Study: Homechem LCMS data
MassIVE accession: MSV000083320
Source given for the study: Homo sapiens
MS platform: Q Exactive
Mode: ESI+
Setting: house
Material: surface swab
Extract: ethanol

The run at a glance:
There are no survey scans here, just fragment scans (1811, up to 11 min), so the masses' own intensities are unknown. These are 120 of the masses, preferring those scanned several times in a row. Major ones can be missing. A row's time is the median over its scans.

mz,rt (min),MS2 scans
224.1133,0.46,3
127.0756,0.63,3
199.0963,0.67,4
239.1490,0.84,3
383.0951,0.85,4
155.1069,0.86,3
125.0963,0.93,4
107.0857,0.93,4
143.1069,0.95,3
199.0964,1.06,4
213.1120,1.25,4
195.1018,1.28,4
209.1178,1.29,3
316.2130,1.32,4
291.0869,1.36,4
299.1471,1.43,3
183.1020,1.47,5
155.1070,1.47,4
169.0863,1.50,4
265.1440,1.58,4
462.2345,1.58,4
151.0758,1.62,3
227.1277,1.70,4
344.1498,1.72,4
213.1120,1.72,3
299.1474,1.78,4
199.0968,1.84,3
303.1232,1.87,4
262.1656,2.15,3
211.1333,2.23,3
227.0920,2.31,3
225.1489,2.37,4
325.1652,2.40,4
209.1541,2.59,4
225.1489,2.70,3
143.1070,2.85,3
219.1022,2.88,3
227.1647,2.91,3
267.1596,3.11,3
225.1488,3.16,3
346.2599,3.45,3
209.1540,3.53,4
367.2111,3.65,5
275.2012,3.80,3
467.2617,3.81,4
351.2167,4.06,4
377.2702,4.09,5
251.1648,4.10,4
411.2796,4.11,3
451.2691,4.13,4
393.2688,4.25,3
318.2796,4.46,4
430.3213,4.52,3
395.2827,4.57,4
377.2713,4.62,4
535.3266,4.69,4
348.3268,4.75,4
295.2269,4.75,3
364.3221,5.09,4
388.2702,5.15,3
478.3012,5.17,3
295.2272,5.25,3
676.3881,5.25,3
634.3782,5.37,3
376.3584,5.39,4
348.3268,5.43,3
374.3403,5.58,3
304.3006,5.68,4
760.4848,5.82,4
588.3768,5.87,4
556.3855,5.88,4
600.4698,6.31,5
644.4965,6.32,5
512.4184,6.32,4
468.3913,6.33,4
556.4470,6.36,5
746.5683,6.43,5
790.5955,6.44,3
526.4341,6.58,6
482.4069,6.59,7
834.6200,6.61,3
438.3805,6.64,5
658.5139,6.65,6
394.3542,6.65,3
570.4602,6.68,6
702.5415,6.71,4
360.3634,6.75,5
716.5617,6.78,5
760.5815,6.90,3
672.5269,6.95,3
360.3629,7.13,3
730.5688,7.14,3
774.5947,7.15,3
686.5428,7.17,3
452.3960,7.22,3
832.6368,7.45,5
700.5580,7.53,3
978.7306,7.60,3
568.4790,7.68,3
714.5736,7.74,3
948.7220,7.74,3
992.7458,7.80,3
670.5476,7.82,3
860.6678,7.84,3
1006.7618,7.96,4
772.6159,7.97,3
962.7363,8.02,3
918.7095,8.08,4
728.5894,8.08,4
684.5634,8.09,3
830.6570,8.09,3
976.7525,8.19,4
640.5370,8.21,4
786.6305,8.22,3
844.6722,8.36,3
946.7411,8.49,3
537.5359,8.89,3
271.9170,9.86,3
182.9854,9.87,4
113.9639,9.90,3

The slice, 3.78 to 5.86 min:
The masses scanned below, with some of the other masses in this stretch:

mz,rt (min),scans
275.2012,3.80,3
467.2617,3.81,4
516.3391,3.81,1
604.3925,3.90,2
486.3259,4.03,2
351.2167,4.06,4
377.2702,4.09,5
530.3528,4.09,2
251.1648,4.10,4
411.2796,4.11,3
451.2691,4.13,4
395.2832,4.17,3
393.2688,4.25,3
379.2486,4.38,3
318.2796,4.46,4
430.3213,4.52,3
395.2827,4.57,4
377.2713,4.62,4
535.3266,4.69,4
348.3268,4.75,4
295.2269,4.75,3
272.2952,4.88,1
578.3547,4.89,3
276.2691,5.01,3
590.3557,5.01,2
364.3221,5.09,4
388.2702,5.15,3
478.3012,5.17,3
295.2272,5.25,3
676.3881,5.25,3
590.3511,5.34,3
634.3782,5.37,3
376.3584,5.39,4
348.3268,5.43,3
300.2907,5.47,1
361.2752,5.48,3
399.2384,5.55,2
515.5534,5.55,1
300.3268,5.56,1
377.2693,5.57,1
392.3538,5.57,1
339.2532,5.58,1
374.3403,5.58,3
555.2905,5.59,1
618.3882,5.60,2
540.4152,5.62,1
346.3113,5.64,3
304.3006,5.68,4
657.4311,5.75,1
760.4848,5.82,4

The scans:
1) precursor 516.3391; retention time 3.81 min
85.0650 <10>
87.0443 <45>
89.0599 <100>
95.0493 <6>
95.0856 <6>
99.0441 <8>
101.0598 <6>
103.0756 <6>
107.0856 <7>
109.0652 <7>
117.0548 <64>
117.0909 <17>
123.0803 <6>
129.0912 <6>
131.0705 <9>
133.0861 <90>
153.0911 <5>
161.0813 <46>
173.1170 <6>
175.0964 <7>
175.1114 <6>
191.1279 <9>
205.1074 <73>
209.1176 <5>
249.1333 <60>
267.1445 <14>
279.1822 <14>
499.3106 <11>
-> Ion C23H50NO11+, likely [M+NH4]+ of C23H46O11; structure open.
Candidates for C23H46O11 [M+NH4]+, with the chance of each: CC(C)(C)OC(=O)CCOCCOCCOCCOCCOCCOCCOCCOCCO, p=0.24 | C=CCOCCOCCOCCOCCOCCOCCOCCOCCOCCOCCO, p=0.04 | not listed, p=0.72
Peak formulas, by exact mass: 85.0650 = C5H9O+ | 87.0443 = C4H7O2+ | 89.0599 = C4H9O2+ | 95.0493 = C6H7O+ | 95.0856 = C7H11+ | 99.0441 = C5H7O2+ | 101.0598 = C5H9O2+ | 103.0756 = C5H11O2+ | 107.0856 = C8H11+ | 109.0652 = C7H9O+ | 117.0548 = C5H9O3+ | 117.0909 = C6H13O2+ | 123.0803 = C8H11O+ | 129.0912 = C7H13O2+ | 131.0705 = C6H11O3+ | 133.0861 = C6H13O3+ | 153.0911 = C9H13O2+ | 161.0813 = C7H13O4+ | 173.1170 = C9H17O3+ | 175.0964 = C8H15O4+ | 175.1114 = C12H15O+ | 191.1279 = C9H19O4+ | 205.1074 = C9H17O5+ | 209.1176 = C12H17O3+ | 249.1333 = C11H21O6+ | 267.1445 = C11H23O7+ | 279.1822 = C16H25NO3+• | 499.3106 = C23H47O11+ (loss of NH3)

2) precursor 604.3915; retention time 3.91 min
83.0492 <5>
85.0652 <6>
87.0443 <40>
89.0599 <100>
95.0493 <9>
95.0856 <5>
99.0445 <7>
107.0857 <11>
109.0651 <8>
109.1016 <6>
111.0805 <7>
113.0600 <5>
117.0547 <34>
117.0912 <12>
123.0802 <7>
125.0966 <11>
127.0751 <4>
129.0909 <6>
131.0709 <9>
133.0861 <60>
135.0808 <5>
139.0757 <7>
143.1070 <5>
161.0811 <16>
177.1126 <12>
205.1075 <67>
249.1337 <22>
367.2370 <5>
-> Ion C27H58NO13+, likely [M+NH4]+ of C27H54O13; structure open.
Candidates for C27H54O13 [M+NH4]+, with the chance of each: CC(C)(C)OC(=O)CCOCCOCCOCCOCCOCCOCCOCCOCCOCCOCCO, p=0.13 | COC(=O)CCOCCOCCOCCOCCOCCOCCOCCOCCOCCOCCOC(C)C, p=0.06 | not listed, p=0.81
Peak formulas, by exact mass: 83.0492 = C5H7O+ | 85.0652 = C5H9O+ | 87.0443 = C4H7O2+ | 89.0599 = C4H9O2+ | 95.0493 = C6H7O+ | 95.0856 = C7H11+ | 99.0445 = C5H7O2+ | 107.0857 = C8H11+ | 109.0651 = C7H9O+ | 109.1016 = C8H13+ | 111.0805 = C7H11O+ | 113.0600 = C6H9O2+ | 117.0547 = C5H9O3+ | 117.0912 = C6H13O2+ | 123.0802 = C8H11O+ | 125.0966 = C8H13O+ | 127.0751 = C7H11O2+ | 129.0909 = C7H13O2+ | 131.0709 = C6H11O3+ | 133.0861 = C6H13O3+ | 135.0808 = C9H11O+ | 139.0757 = C8H11O2+ | 143.1070 = C8H15O2+ | 161.0811 = C7H13O4+ | 177.1126 = C8H17O4+ | 205.1075 = C9H17O5+ | 249.1337 = C11H21O6+

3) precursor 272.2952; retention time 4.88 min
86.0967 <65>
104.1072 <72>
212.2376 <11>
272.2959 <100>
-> Composition C17H38NO+; not identified further.
Peak formulas, by exact mass: 86.0967 = C5H12N+ | 104.1072 = C5H14NO+ | 212.2376 = C14H30N+ (loss of C3H8O) | 272.2959 = C17H38NO+ precursor

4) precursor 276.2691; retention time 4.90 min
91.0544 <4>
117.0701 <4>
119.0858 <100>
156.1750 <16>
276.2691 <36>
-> Composition C19H34N+; not identified further.
Peak formulas, by exact mass: 91.0544 = C7H7+ | 119.0858 = C9H11+ | 156.1750 = C10H22N+ | 276.2691 = C19H34N+ precursor

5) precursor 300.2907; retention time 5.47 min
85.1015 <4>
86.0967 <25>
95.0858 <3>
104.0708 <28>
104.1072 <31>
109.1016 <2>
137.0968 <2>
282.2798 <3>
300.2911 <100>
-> Ion C18H38NO2+, likely [M+H]+ of C18H37NO2; structure open.
Peak formulas, by exact mass: 85.1015 = C6H13+ | 86.0967 = C5H12N+ | 95.0858 = C7H11+ | 104.0708 = C4H10NO2+ | 104.1072 = C5H14NO+ | 109.1016 = C8H13+ | 137.0968 = C9H13O+ | 282.2798 = C18H36NO+ (loss of H2O) | 300.2911 = C18H38NO2+ precursor

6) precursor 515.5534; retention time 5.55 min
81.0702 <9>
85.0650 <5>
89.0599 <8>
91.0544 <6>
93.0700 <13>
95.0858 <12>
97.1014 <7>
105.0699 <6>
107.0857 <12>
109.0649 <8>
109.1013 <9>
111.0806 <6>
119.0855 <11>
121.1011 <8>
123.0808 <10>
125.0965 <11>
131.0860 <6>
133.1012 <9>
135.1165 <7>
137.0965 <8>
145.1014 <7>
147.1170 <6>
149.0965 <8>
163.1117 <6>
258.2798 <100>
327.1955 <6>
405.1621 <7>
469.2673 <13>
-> Possibly a dimer of the ion at 258.2798. Low-mass fragments fit 149.0965 C10H13O+, 147.1170 C11H15+, 145.1014 C11H13+, 137.0965 C9H13O+, 135.1165 C10H15+, 133.1012 C10H13+, 131.0860 C10H11+, 125.0965 C8H13O+, 123.0808 C8H11O+, 121.1011 C9H13+, 119.0855 C9H11+, 111.0806 C7H11O+, 109.1013 C8H13+, 109.0649 C7H9O+, 107.0857 C8H11+, 105.0699 C8H9+, 97.1014 C7H13+, 95.0858 C7H11+, 93.0700 C7H9+, 91.0544 C7H7+, 89.0599 C4H9O2+, 85.0650 C5H9O+, 81.0702 C6H9+. No confident formula. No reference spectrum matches.

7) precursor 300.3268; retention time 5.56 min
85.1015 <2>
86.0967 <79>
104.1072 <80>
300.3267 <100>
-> Composition C19H42NO+; not identified further.
Peak formulas, by exact mass: 86.0967 = C5H12N+ | 104.1072 = C5H14NO+ | 300.3267 = C19H42NO+ precursor

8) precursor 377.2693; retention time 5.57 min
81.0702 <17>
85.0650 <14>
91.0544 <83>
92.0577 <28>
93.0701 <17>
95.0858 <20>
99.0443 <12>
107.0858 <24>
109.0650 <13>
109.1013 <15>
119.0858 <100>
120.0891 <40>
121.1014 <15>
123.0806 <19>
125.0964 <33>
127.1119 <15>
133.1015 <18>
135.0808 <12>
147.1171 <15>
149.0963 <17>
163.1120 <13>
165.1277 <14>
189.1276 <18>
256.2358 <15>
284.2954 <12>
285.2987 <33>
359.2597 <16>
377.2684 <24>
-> Ion formula probably C23H37O4+.
Peak formulas, by exact mass: 81.0702 = C6H9+ | 85.0650 = C5H9O+ | 91.0544 = C7H7+ | 93.0701 = C7H9+ | 95.0858 = C7H11+ | 99.0443 = C5H7O2+ | 107.0858 = C8H11+ | 109.0650 = C7H9O+ | 109.1013 = C8H13+ | 119.0858 = C9H11+ | 121.1014 = C9H13+ | 123.0806 = C8H11O+ | 125.0964 = C8H13O+ | 127.1119 = C8H15O+ | 133.1015 = C10H13+ | 135.0808 = C9H11O+ | 147.1171 = C11H15+ | 149.0963 = C10H13O+ | 163.1120 = C11H15O+ | 165.1277 = C11H17O+ | 189.1276 = C13H17O+ | 359.2597 = C23H35O3+ (loss of H2O) | 377.2684 = C23H37O4+ precursor

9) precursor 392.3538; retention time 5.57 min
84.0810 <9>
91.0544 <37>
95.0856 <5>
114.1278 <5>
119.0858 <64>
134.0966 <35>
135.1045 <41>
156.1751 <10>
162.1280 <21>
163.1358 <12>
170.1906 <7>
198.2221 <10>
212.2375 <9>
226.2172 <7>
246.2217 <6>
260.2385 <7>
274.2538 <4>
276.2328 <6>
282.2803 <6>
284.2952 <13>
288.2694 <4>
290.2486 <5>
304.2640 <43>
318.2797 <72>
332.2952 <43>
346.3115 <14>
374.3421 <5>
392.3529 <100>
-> Composition C25H46NO2+; not identified further.
Peak formulas, by exact mass: 84.0810 = C5H10N+ | 91.0544 = C7H7+ | 95.0856 = C7H11+ | 114.1278 = C7H16N+ | 119.0858 = C9H11+ | 134.0966 = C9H12N+ | 135.1045 = C9H13N+• | 156.1751 = C10H22N+ | 162.1280 = C11H16N+ | 163.1358 = C11H17N+• | 170.1906 = C11H24N+ | 198.2221 = C13H28N+ | 212.2375 = C14H30N+ | 226.2172 = C14H28NO+ | 246.2217 = C17H28N+ | 260.2385 = C18H30N+ | 274.2538 = C19H32N+ | 276.2328 = C18H30NO+ | 282.2803 = C18H36NO+ | 284.2952 = C18H38NO+ | 288.2694 = C20H34N+ | 290.2486 = C19H32NO+ | 304.2640 = C20H34NO+ (loss of C5H12O) | 318.2797 = C21H36NO+ (loss of C4H10O) | 332.2952 = C22H38NO+ (loss of C3H8O) | 346.3115 = C23H40NO+ (loss of C2H6O) | 374.3421 = C25H44NO+ (loss of H2O) | 392.3529 = C25H46NO2+ precursor

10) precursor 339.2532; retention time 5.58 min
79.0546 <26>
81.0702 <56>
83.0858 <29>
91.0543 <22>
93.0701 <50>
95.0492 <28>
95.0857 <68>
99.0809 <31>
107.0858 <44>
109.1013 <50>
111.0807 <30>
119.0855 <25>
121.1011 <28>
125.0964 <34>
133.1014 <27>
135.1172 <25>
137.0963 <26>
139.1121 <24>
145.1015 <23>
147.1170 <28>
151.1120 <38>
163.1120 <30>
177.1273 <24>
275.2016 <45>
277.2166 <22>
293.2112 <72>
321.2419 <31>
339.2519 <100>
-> A weak lead: FA 18:3;O2 ethyl ester, C20H34O4, [M+H]+.
Peak formulas, by exact mass: 79.0546 = C6H7+ | 81.0702 = C6H9+ | 83.0858 = C6H11+ | 91.0543 = C7H7+ | 93.0701 = C7H9+ | 95.0492 = C6H7O+ | 95.0857 = C7H11+ | 99.0809 = C6H11O+ | 107.0858 = C8H11+ | 109.1013 = C8H13+ | 111.0807 = C7H11O+ | 119.0855 = C9H11+ | 121.1011 = C9H13+ | 125.0964 = C8H13O+ | 133.1014 = C10H13+ | 135.1172 = C10H15+ | 137.0963 = C9H13O+ | 139.1121 = C9H15O+ | 145.1015 = C11H13+ | 147.1170 = C11H15+ | 151.1120 = C10H15O+ | 163.1120 = C11H15O+ | 177.1273 = C12H17O+ | 275.2016 = C18H27O2+ | 277.2166 = C18H29O2+ (loss of C2H6O2) | 293.2112 = C18H29O3+ (loss of C2H6O) | 321.2419 = C20H33O3+ (loss of H2O) | 339.2519 = C20H35O4+ precursor

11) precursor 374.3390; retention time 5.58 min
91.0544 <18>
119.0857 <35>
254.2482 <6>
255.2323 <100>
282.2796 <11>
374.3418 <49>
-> Low-mass fragments fit 119.0857 C9H11+, 91.0544 C7H7+. Possible markers: 91.0544 (benzyl or tropylium). Candidate ion formulas, none certain: C20H44N3O3+, score 0.24. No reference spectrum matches.

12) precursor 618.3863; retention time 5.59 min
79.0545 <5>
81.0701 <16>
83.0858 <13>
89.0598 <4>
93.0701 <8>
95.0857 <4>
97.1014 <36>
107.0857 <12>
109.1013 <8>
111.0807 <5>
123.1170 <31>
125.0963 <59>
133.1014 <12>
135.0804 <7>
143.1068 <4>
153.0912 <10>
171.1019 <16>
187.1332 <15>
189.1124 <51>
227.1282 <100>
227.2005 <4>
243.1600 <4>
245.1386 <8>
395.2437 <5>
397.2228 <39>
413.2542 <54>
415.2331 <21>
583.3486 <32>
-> Ion formula probably C31H56NO11+.
Peak formulas, by exact mass: 79.0545 = C6H7+ | 81.0701 = C6H9+ | 83.0858 = C6H11+ | 89.0598 = C4H9O2+ | 93.0701 = C7H9+ | 97.1014 = C7H13+ | 107.0857 = C8H11+ | 109.1013 = C8H13+ | 111.0807 = C7H11O+ | 123.1170 = C9H15+ | 125.0963 = C8H13O+ | 133.1014 = C10H13+ | 135.0804 = C9H11O+ | 143.1068 = C8H15O2+ | 153.0912 = C9H13O2+ | 171.1019 = C9H15O3+ | 187.1332 = C10H19O3+ | 189.1124 = C9H17O4+ | 227.1282 = C12H19O4+ | 245.1386 = C12H21O5+ | 395.2437 = C22H35O6+ | 397.2228 = C21H33O7+ | 413.2542 = C22H37O7+ | 415.2331 = C21H35O8+ | 583.3486 = C31H51O10+ (loss of H2O + NH3)

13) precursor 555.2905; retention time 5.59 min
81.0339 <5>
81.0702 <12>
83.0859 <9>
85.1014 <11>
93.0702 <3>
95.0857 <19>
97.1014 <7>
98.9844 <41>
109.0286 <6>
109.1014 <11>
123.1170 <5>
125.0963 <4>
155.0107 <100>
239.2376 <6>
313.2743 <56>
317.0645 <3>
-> Probably LPI 16:0, C25H49O12P, as [M+H-H2O]+.
Peak formulas, by exact mass: 81.0339 = C5H5O+ | 81.0702 = C6H9+ | 83.0859 = C6H11+ | 85.1014 = C6H13+ | 95.0857 = C7H11+ | 97.1014 = C7H13+ | 98.9844 = H4O4P+ | 109.0286 = C6H5O2+ | 109.1014 = C8H13+ | 123.1170 = C9H15+ | 155.0107 = C3H8O5P+ | 239.2376 = C16H31O+ | 313.2743 = C19H37O3+

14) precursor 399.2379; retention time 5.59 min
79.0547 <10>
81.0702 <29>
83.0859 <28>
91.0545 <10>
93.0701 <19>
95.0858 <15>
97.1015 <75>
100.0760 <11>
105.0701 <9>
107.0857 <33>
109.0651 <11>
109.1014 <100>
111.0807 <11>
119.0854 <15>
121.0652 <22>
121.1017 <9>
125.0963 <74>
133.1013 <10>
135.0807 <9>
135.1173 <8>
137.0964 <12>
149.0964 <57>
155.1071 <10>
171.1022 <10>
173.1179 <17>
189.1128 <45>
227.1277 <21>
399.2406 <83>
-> Ion formula probably C21H35O7+. Possibly formed in the source.
Peak formulas, by exact mass: 79.0547 = C6H7+ | 81.0702 = C6H9+ | 83.0859 = C6H11+ | 91.0545 = C7H7+ | 93.0701 = C7H9+ | 95.0858 = C7H11+ | 97.1015 = C7H13+ | 105.0701 = C8H9+ | 107.0857 = C8H11+ | 109.0651 = C7H9O+ | 109.1014 = C8H13+ | 111.0807 = C7H11O+ | 119.0854 = C9H11+ | 121.0652 = C8H9O+ | 121.1017 = C9H13+ | 125.0963 = C8H13O+ | 133.1013 = C10H13+ | 135.0807 = C9H11O+ | 135.1173 = C10H15+ | 137.0964 = C9H13O+ | 149.0964 = C10H13O+ | 155.1071 = C9H15O2+ | 171.1022 = C9H15O3+ | 173.1179 = C9H17O3+ | 189.1128 = C9H17O4+ | 227.1277 = C12H19O4+ | 399.2406 = C21H35O7+ precursor

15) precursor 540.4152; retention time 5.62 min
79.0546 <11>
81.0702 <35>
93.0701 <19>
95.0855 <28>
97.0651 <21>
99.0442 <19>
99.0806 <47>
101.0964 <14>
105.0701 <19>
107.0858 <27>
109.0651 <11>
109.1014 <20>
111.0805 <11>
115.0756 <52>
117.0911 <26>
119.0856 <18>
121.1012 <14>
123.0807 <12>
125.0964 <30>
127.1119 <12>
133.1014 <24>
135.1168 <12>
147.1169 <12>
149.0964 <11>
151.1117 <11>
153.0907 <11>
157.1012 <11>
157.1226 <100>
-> Low-mass fragments fit 157.1226 C9H17O2+, 157.1012 C12H13+, 151.1117 C10H15O+, 149.0964 C10H13O+, 147.1169 C11H15+, 135.1168 C10H15+, 133.1014 C10H13+, 127.1119 C8H15O+, 125.0964 C8H13O+, 123.0807 C8H11O+, 121.1012 C9H13+, 119.0856 C9H11+, 117.0911 C6H13O2+, 115.0756 C6H11O2+, 111.0805 C7H11O+, 109.1014 C8H13+, 109.0651 C7H9O+, 107.0858 C8H11+, 105.0701 C8H9+, 101.0964 C6H13O+, 99.0806 C6H11O+, 99.0442 C5H7O2+, 97.0651 C6H9O+, 95.0855 C7H11+, 93.0701 C7H9+, 81.0702 C6H9+, 79.0546 C6H7+. No confident formula. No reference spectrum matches.

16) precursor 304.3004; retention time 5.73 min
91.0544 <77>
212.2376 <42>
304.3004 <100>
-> [M]+ of C21H38N: Benzododecinium, CCCCCCCCCCCC[N+](C)(C)Cc1ccccc1, or an isomer much like it.
Peak formulas, by exact mass: 91.0544 = C7H7+ | 212.2376 = C14H30N+ (loss of C7H8) | 304.3004 = C21H38N+ precursor

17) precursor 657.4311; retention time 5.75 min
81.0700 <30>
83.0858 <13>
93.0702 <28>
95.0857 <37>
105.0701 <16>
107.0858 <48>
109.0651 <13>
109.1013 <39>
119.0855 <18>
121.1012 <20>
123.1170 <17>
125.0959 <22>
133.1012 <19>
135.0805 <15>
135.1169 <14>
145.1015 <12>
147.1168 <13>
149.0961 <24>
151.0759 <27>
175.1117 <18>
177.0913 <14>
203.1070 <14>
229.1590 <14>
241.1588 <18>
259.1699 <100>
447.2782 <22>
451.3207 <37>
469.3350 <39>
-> Low-mass fragments fit 151.0759 C9H11O2+, 149.0961 C10H13O+, 147.1168 C11H15+, 145.1015 C11H13+, 135.1169 C10H15+, 135.0805 C9H11O+, 133.1012 C10H13+, 123.1170 C9H15+, 121.1012 C9H13+, 119.0855 C9H11+, 109.1013 C8H13+, 109.0651 C7H9O+, 107.0858 C8H11+, 105.0701 C8H9+, 95.0857 C7H11+, 93.0702 C7H9+, 83.0858 C6H11+, 81.0700 C6H9+. No confident formula. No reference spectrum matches.

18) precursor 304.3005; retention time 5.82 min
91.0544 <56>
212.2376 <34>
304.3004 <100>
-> [M]+ of C21H38N: Benzododecinium, CCCCCCCCCCCC[N+](C)(C)Cc1ccccc1, or an isomer much like it. Likely class: Benzene and substituted derivatives.
Peak formulas, by exact mass: 91.0544 = C7H7+ | 212.2376 = C14H30N+ (loss of C7H8) | 304.3004 = C21H38N+ precursor

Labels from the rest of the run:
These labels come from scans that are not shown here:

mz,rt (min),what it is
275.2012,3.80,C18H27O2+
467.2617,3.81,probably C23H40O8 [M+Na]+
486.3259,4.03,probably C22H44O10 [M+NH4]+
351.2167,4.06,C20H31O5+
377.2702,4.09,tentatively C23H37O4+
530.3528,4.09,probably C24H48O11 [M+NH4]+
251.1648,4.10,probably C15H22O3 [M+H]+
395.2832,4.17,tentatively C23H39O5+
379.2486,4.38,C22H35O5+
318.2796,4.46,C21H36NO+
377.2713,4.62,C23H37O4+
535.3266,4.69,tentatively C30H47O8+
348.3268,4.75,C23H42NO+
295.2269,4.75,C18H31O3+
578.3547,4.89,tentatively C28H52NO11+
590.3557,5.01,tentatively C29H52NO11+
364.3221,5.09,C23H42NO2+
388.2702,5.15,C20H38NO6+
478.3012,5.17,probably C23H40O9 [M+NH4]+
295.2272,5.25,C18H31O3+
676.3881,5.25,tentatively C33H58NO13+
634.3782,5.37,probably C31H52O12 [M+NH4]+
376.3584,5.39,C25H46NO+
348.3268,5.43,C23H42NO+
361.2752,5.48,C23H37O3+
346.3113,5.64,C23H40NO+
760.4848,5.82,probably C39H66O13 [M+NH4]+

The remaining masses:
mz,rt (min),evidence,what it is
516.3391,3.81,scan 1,"probably C23H46O11 [M+NH4]+, in a PEG-type series, so probably a contaminant"
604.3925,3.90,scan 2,"probably C27H54O13 [M+NH4]+, in a PEG-type series, so probably a contaminant"
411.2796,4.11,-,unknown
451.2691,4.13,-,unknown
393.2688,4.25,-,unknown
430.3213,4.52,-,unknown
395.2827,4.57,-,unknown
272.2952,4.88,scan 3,C17H38NO+
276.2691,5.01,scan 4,C19H34N+
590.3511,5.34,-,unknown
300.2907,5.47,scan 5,probably C18H37NO2 [M+H]+
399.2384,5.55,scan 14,tentatively C21H35O7+
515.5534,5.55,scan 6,unknown
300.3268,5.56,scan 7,C19H42NO+
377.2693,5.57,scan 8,tentatively C23H37O4+
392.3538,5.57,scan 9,C25H46NO2+
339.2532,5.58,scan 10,"tentatively FA 18:3;O2 ethyl ester, C20H34O4 [M+H]+"
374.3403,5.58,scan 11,unknown
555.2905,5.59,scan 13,"likely LPI 16:0, C25H49O12P [M+H-H2O]+"
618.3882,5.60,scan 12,tentatively C31H56NO11+
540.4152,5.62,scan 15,unknown
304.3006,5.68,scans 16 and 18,"Benzododecinium or an isomer, C21H38N [M]+, usually a lab contaminant"
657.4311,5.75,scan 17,unknown